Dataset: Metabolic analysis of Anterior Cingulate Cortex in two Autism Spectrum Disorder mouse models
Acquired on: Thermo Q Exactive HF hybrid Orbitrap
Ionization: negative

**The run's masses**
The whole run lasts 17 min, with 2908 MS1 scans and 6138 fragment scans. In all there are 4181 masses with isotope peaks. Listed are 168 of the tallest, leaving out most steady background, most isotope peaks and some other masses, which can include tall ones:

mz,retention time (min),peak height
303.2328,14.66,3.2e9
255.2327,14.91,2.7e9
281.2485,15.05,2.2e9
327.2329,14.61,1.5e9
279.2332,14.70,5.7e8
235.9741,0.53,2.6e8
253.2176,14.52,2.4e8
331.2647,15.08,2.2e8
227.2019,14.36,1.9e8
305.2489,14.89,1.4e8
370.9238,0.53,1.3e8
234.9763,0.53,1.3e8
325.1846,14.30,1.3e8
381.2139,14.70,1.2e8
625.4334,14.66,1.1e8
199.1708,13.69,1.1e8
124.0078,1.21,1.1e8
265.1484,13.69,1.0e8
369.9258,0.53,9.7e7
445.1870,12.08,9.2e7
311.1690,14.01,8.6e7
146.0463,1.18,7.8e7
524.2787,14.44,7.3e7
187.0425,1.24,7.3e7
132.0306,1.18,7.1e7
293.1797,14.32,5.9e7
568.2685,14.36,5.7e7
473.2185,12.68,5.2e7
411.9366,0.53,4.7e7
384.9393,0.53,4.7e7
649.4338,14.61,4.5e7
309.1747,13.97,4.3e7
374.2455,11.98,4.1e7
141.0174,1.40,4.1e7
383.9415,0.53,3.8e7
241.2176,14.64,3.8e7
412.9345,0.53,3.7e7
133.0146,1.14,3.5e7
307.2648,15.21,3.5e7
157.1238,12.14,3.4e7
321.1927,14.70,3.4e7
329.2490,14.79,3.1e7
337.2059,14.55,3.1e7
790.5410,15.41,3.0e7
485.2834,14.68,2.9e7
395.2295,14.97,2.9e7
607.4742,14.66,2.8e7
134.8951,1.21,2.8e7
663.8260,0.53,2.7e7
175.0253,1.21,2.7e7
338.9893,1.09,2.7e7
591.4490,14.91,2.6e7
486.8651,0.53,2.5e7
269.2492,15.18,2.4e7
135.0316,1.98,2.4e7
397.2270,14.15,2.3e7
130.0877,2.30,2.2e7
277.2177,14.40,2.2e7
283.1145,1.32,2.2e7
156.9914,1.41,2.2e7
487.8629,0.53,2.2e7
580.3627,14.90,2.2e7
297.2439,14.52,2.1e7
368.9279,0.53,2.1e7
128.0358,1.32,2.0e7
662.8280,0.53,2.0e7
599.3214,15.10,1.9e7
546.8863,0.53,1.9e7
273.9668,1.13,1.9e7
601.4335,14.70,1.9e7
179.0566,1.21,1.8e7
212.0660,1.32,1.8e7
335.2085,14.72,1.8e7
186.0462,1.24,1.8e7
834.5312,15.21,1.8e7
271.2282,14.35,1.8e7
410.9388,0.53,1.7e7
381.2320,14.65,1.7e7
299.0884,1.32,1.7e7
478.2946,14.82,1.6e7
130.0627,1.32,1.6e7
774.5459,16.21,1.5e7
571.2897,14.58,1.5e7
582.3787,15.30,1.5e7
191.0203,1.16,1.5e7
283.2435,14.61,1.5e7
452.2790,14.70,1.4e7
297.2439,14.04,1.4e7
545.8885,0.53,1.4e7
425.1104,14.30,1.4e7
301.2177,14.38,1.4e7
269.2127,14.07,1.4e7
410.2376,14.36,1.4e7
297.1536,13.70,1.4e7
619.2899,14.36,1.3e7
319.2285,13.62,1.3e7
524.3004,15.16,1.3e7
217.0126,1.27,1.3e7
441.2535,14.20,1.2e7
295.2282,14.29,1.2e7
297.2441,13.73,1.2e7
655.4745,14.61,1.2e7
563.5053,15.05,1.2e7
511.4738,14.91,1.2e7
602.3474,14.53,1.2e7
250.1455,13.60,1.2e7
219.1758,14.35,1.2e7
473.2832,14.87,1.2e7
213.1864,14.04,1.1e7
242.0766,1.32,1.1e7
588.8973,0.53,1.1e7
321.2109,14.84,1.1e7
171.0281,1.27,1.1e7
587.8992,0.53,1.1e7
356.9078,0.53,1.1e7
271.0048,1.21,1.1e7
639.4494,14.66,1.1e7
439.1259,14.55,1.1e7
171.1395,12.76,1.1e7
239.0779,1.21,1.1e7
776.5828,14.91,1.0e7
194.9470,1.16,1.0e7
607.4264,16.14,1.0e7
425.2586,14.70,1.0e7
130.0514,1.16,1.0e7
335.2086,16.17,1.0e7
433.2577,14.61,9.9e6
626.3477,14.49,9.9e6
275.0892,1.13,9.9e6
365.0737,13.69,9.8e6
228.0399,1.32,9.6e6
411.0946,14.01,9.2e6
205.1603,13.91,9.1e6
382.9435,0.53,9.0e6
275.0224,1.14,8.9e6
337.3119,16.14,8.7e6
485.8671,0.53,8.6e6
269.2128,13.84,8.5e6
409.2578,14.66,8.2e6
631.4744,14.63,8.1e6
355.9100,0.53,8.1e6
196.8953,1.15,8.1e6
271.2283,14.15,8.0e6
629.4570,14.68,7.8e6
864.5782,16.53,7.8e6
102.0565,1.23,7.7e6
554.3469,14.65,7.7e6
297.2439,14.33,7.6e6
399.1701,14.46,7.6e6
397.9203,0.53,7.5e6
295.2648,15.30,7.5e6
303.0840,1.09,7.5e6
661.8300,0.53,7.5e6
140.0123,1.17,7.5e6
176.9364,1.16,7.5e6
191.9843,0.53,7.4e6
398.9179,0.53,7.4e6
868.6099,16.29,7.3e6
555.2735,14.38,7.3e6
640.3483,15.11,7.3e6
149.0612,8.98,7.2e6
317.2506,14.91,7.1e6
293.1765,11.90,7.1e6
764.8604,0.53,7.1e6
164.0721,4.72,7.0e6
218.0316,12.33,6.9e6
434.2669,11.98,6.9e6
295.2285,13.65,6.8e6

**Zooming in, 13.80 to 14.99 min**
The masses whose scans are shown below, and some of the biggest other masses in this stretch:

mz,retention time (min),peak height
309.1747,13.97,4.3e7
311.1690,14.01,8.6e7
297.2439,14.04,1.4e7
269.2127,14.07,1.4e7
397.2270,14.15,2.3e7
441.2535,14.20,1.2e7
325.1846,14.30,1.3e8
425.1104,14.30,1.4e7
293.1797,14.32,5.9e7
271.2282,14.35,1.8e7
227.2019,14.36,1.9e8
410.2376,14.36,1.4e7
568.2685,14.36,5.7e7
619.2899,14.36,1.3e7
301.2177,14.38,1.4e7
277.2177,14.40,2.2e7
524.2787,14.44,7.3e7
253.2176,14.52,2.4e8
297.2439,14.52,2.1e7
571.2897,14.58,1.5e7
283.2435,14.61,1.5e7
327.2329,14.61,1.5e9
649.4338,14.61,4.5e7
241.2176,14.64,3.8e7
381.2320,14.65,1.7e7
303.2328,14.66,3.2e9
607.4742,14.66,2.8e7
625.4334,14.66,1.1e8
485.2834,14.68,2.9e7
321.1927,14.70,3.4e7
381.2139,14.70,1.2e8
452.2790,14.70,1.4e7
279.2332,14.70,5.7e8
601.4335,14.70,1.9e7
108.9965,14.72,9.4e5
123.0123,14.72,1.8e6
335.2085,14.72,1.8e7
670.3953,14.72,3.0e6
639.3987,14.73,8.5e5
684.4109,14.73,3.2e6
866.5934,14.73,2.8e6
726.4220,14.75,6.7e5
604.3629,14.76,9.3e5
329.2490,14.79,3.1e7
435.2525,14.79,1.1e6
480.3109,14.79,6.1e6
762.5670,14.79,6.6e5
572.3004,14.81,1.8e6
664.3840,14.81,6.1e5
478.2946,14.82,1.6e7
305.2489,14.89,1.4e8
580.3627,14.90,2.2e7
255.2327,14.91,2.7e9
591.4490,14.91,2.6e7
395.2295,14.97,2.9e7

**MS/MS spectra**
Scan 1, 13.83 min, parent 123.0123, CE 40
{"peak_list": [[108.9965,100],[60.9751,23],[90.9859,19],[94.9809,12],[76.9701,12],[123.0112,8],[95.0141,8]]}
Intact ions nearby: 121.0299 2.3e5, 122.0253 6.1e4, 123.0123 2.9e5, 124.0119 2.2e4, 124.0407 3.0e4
Losses from the precursor: C2H4 to 94.9809, CH4O to 90.9859, C2H6O to 76.9701. Best ion formula, uncertain: C3H7O3S-. Estimated probability 0.63.

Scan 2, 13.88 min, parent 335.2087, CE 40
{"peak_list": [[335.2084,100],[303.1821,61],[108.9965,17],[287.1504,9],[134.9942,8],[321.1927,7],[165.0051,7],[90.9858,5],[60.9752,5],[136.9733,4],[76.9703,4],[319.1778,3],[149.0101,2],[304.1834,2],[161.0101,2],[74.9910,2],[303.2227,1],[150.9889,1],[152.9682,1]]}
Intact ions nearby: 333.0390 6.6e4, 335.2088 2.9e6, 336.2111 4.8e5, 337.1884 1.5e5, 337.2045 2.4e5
Losses from the precursor: CH4O to 303.1821. Candidate ion formulas, none certain: C16H31O7-, score 0.86. The first would be C16H32O7 as [M-H]-. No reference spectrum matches.

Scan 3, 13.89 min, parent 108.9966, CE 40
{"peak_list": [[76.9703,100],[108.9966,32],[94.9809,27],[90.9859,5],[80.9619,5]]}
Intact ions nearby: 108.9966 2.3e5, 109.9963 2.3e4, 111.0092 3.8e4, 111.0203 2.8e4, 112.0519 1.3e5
Comes out with scan 1, which has this ion among its fragments, so it may be a piece broken off in the ion source. From this scan alone: Losses from the precursor: CH4O to 76.9703. C2H5O3S-; most likely C2H6O3S as [M-H]-. No structure assigned. A better scan would help confirm this. Estimated probability 0.82.
Candidates for C2H6O3S [M-H]-, with the chance of each: C=S(=O)(O)OC (22%) | Methyl methanesulfonate, COS(C)(=O)=O (4%) | Ethanesulfonic acid, CCS(=O)(=O)O (3%) | something else (71%)

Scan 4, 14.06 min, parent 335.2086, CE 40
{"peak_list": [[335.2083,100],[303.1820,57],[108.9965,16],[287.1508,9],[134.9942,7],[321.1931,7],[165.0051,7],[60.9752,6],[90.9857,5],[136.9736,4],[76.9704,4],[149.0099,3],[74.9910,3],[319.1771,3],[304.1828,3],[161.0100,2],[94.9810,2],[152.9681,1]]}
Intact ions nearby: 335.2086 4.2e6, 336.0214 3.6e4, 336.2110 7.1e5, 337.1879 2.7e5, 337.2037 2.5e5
Losses from the precursor: CH4O to 303.1820. Candidate ion formulas, none certain: C16H31O7-, score 0.87. The first would be C16H32O7 as [M-H]-. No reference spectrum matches.

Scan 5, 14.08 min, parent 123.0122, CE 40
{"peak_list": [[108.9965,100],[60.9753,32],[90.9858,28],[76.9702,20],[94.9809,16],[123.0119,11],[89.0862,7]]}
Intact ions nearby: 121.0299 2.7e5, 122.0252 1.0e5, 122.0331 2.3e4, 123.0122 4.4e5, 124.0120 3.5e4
Losses from the precursor: C2H4 to 94.9809, CH4O to 90.9858, C2H6O to 76.9702. Best ion formula, uncertain: C3H7O3S-. Estimated probability 0.63.

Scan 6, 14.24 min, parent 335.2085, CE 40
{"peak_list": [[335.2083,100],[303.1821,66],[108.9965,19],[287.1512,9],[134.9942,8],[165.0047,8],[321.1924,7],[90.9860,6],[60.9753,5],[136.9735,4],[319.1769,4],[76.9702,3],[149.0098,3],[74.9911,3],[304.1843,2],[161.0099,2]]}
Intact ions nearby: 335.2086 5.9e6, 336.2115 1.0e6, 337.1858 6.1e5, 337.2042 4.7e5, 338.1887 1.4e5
Losses from the precursor: CH4O to 303.1821. Candidate ion formulas, none certain: C16H31O7-, score 0.87. The first would be C16H32O7 as [M-H]-. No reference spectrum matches.

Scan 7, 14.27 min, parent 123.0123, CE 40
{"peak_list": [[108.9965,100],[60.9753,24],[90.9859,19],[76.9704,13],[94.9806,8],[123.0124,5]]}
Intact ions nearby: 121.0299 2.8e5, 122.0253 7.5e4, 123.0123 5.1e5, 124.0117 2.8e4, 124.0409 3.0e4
Losses from the precursor: CH4O to 90.9859, C2H6O to 76.9704. Best ion formula, uncertain: C3H7O3S-. Estimated probability 0.63.

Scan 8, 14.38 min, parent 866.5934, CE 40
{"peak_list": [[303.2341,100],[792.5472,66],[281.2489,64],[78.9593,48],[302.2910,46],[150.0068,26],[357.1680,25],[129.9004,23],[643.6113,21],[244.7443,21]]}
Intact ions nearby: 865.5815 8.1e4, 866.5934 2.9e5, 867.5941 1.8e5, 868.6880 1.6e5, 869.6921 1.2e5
Lipid PC 38:5 (C46H82NO8P, [M+CH3COO]-); chains and positions are not fixed.

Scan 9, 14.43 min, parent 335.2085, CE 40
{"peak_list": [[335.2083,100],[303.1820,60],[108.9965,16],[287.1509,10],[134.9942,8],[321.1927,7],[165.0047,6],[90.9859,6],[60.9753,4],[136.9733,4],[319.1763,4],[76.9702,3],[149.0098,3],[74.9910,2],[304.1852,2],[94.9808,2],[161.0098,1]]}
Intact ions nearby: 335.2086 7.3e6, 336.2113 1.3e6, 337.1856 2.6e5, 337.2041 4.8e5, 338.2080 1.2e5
Losses from the precursor: CH4O to 303.1820. Best ion formula, uncertain: C16H31O7-. Another ion of the same compound would help confirm this. Estimated probability 0.71.

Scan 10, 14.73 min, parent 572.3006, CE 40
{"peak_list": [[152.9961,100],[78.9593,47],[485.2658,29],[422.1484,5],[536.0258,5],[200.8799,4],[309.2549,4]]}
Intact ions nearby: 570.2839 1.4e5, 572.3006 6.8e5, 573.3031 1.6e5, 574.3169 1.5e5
The ion is C28H47NO9P-. Estimated probability 1.00.

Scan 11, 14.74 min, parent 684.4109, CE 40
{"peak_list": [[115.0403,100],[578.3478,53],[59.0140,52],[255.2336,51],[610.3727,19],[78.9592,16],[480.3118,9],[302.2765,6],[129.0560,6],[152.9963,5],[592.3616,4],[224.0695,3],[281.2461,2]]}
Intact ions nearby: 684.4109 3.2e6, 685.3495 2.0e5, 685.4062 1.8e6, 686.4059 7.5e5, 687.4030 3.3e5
Candidate ion formulas, none certain: C32H63NO12P-, score 0.67. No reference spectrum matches.

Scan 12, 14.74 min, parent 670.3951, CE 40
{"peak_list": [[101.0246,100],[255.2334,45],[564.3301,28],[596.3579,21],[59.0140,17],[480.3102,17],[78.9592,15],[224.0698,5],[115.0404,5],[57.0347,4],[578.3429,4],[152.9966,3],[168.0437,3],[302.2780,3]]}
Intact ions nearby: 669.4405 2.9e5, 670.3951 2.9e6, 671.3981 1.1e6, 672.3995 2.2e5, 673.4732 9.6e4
Best ion formula, uncertain: C31H61NO12P-. Another ion of the same compound would help confirm this. Estimated probability 0.88.

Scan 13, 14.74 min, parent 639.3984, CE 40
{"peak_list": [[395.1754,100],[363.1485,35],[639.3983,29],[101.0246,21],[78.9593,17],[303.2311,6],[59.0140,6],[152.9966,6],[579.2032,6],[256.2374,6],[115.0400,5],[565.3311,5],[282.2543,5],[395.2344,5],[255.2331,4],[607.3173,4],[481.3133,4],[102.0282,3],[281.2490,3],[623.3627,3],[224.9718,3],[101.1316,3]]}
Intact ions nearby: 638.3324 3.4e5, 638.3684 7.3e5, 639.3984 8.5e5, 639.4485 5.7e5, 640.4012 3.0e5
No formula scored well. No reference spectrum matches.

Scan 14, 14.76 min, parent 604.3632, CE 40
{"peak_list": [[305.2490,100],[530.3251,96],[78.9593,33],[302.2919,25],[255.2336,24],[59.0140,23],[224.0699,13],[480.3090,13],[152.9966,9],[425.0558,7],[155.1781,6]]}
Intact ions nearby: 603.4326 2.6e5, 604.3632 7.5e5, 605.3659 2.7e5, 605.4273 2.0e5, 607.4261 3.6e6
The ion is C30H55NO9P-. Estimated probability 0.96. Class: Glycerophospholipids.

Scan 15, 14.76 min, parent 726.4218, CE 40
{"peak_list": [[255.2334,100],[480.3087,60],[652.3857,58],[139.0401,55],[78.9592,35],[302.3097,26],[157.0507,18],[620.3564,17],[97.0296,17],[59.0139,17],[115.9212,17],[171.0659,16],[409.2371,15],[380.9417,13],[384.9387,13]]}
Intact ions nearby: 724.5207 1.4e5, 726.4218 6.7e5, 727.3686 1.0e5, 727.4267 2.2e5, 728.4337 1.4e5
Best ion formula, uncertain: C34H65NO13P-. Another ion of the same compound would help confirm this. Estimated probability 0.57.

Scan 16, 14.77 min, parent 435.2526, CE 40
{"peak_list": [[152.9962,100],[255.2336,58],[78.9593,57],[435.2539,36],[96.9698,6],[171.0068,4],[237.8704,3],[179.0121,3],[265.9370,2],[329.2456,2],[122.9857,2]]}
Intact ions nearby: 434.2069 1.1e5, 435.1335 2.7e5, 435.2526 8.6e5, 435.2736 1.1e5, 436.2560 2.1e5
The ion is C21H40O7P-. Estimated probability 1.00. Class: Glycerophospholipids.

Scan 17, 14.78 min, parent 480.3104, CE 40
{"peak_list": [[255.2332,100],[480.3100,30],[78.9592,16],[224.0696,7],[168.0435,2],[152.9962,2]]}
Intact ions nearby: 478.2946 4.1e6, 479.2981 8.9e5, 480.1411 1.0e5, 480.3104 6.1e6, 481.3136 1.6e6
The ion is C23H47NO7P-. Estimated probability 1.00. Class: Glycerophospholipids.

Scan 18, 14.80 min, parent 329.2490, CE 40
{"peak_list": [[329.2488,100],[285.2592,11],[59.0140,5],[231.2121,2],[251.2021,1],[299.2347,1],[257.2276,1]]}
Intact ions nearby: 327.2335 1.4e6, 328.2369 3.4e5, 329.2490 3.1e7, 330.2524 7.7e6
The ion is C22H33O2-. Estimated probability 1.00. Class: Fatty Acyls. May be an in-source fragment.

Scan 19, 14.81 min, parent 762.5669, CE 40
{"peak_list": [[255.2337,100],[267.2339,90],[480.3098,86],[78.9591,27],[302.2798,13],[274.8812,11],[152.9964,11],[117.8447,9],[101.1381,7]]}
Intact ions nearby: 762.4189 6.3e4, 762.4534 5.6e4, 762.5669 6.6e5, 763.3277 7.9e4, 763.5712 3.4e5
C41H81NO9P-; most likely C40H80NO7P as [M+HCOO]-. No structure assigned. Estimated probability 0.92. Class: Glycerophospholipids.

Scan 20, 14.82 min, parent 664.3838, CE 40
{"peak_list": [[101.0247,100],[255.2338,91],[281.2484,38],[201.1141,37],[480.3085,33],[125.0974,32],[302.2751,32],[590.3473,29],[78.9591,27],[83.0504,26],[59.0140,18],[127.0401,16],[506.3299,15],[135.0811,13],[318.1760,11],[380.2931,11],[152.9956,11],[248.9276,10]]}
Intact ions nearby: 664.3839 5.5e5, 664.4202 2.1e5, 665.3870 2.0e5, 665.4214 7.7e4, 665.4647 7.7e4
The ion is C32H59NO11P-. Estimated probability 0.91. Class: Glycerophospholipids.

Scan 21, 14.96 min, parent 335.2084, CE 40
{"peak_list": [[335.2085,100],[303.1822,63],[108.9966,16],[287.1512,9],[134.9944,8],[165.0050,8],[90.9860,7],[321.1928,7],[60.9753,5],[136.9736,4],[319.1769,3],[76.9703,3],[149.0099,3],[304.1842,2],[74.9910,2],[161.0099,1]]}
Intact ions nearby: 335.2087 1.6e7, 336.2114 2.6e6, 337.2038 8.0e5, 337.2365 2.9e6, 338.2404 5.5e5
Losses from the precursor: CH4O to 303.1822. Candidate ion formulas, none certain: C16H31O7-, score 0.87. The first would be C16H32O7 as [M-H]-. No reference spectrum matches.

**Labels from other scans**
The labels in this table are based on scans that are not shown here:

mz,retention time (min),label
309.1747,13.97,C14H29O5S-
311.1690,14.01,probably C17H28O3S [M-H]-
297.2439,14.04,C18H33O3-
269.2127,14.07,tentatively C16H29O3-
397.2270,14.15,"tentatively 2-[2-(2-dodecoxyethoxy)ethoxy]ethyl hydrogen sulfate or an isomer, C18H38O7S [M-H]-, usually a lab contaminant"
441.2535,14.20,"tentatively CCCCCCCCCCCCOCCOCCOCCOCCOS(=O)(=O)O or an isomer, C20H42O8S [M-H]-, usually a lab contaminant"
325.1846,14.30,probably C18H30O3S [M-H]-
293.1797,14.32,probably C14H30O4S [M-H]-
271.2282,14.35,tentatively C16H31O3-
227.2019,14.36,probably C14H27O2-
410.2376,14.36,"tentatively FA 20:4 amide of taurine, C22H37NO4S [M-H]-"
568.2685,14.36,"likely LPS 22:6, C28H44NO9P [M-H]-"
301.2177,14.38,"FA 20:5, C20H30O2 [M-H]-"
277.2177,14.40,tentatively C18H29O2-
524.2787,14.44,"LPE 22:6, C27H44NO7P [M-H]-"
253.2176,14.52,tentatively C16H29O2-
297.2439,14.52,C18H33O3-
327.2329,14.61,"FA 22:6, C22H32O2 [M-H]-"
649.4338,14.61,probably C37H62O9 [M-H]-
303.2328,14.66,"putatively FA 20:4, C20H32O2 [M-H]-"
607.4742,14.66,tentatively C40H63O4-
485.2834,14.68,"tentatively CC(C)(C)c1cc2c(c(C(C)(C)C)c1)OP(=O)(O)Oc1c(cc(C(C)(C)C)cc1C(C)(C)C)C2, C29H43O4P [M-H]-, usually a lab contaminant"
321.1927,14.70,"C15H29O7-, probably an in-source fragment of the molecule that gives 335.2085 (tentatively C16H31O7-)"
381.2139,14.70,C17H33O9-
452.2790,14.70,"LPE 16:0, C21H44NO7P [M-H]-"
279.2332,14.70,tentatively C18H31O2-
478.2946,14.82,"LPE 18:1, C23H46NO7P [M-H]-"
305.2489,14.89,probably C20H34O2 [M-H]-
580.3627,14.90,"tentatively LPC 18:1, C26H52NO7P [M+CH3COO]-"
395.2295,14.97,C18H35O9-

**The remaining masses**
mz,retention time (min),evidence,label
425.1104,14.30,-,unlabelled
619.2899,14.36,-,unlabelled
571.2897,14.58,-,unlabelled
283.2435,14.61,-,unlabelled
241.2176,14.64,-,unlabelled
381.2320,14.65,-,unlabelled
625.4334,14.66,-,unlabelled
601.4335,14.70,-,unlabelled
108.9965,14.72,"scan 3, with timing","C2H5O3S-, probably an in-source fragment of the molecule that gives 123.0123 (tentatively C3H7O3S-)"
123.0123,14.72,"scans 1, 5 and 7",tentatively C3H7O3S-
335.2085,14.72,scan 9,tentatively C16H31O7-
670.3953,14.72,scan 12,tentatively C31H61NO12P-
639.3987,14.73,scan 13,unlabelled
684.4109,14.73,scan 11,unlabelled
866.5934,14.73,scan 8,"likely PC 38:5, C46H82NO8P [M+CH3COO]-"
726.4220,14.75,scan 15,tentatively C34H65NO13P-
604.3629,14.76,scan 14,C30H55NO9P-
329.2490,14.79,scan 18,C22H33O2-
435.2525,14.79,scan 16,C21H40O7P-
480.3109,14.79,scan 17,C23H47NO7P-
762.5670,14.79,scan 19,probably C40H80NO7P [M+HCOO]-
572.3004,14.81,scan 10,C28H47NO9P-
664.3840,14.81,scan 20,C32H59NO11P-
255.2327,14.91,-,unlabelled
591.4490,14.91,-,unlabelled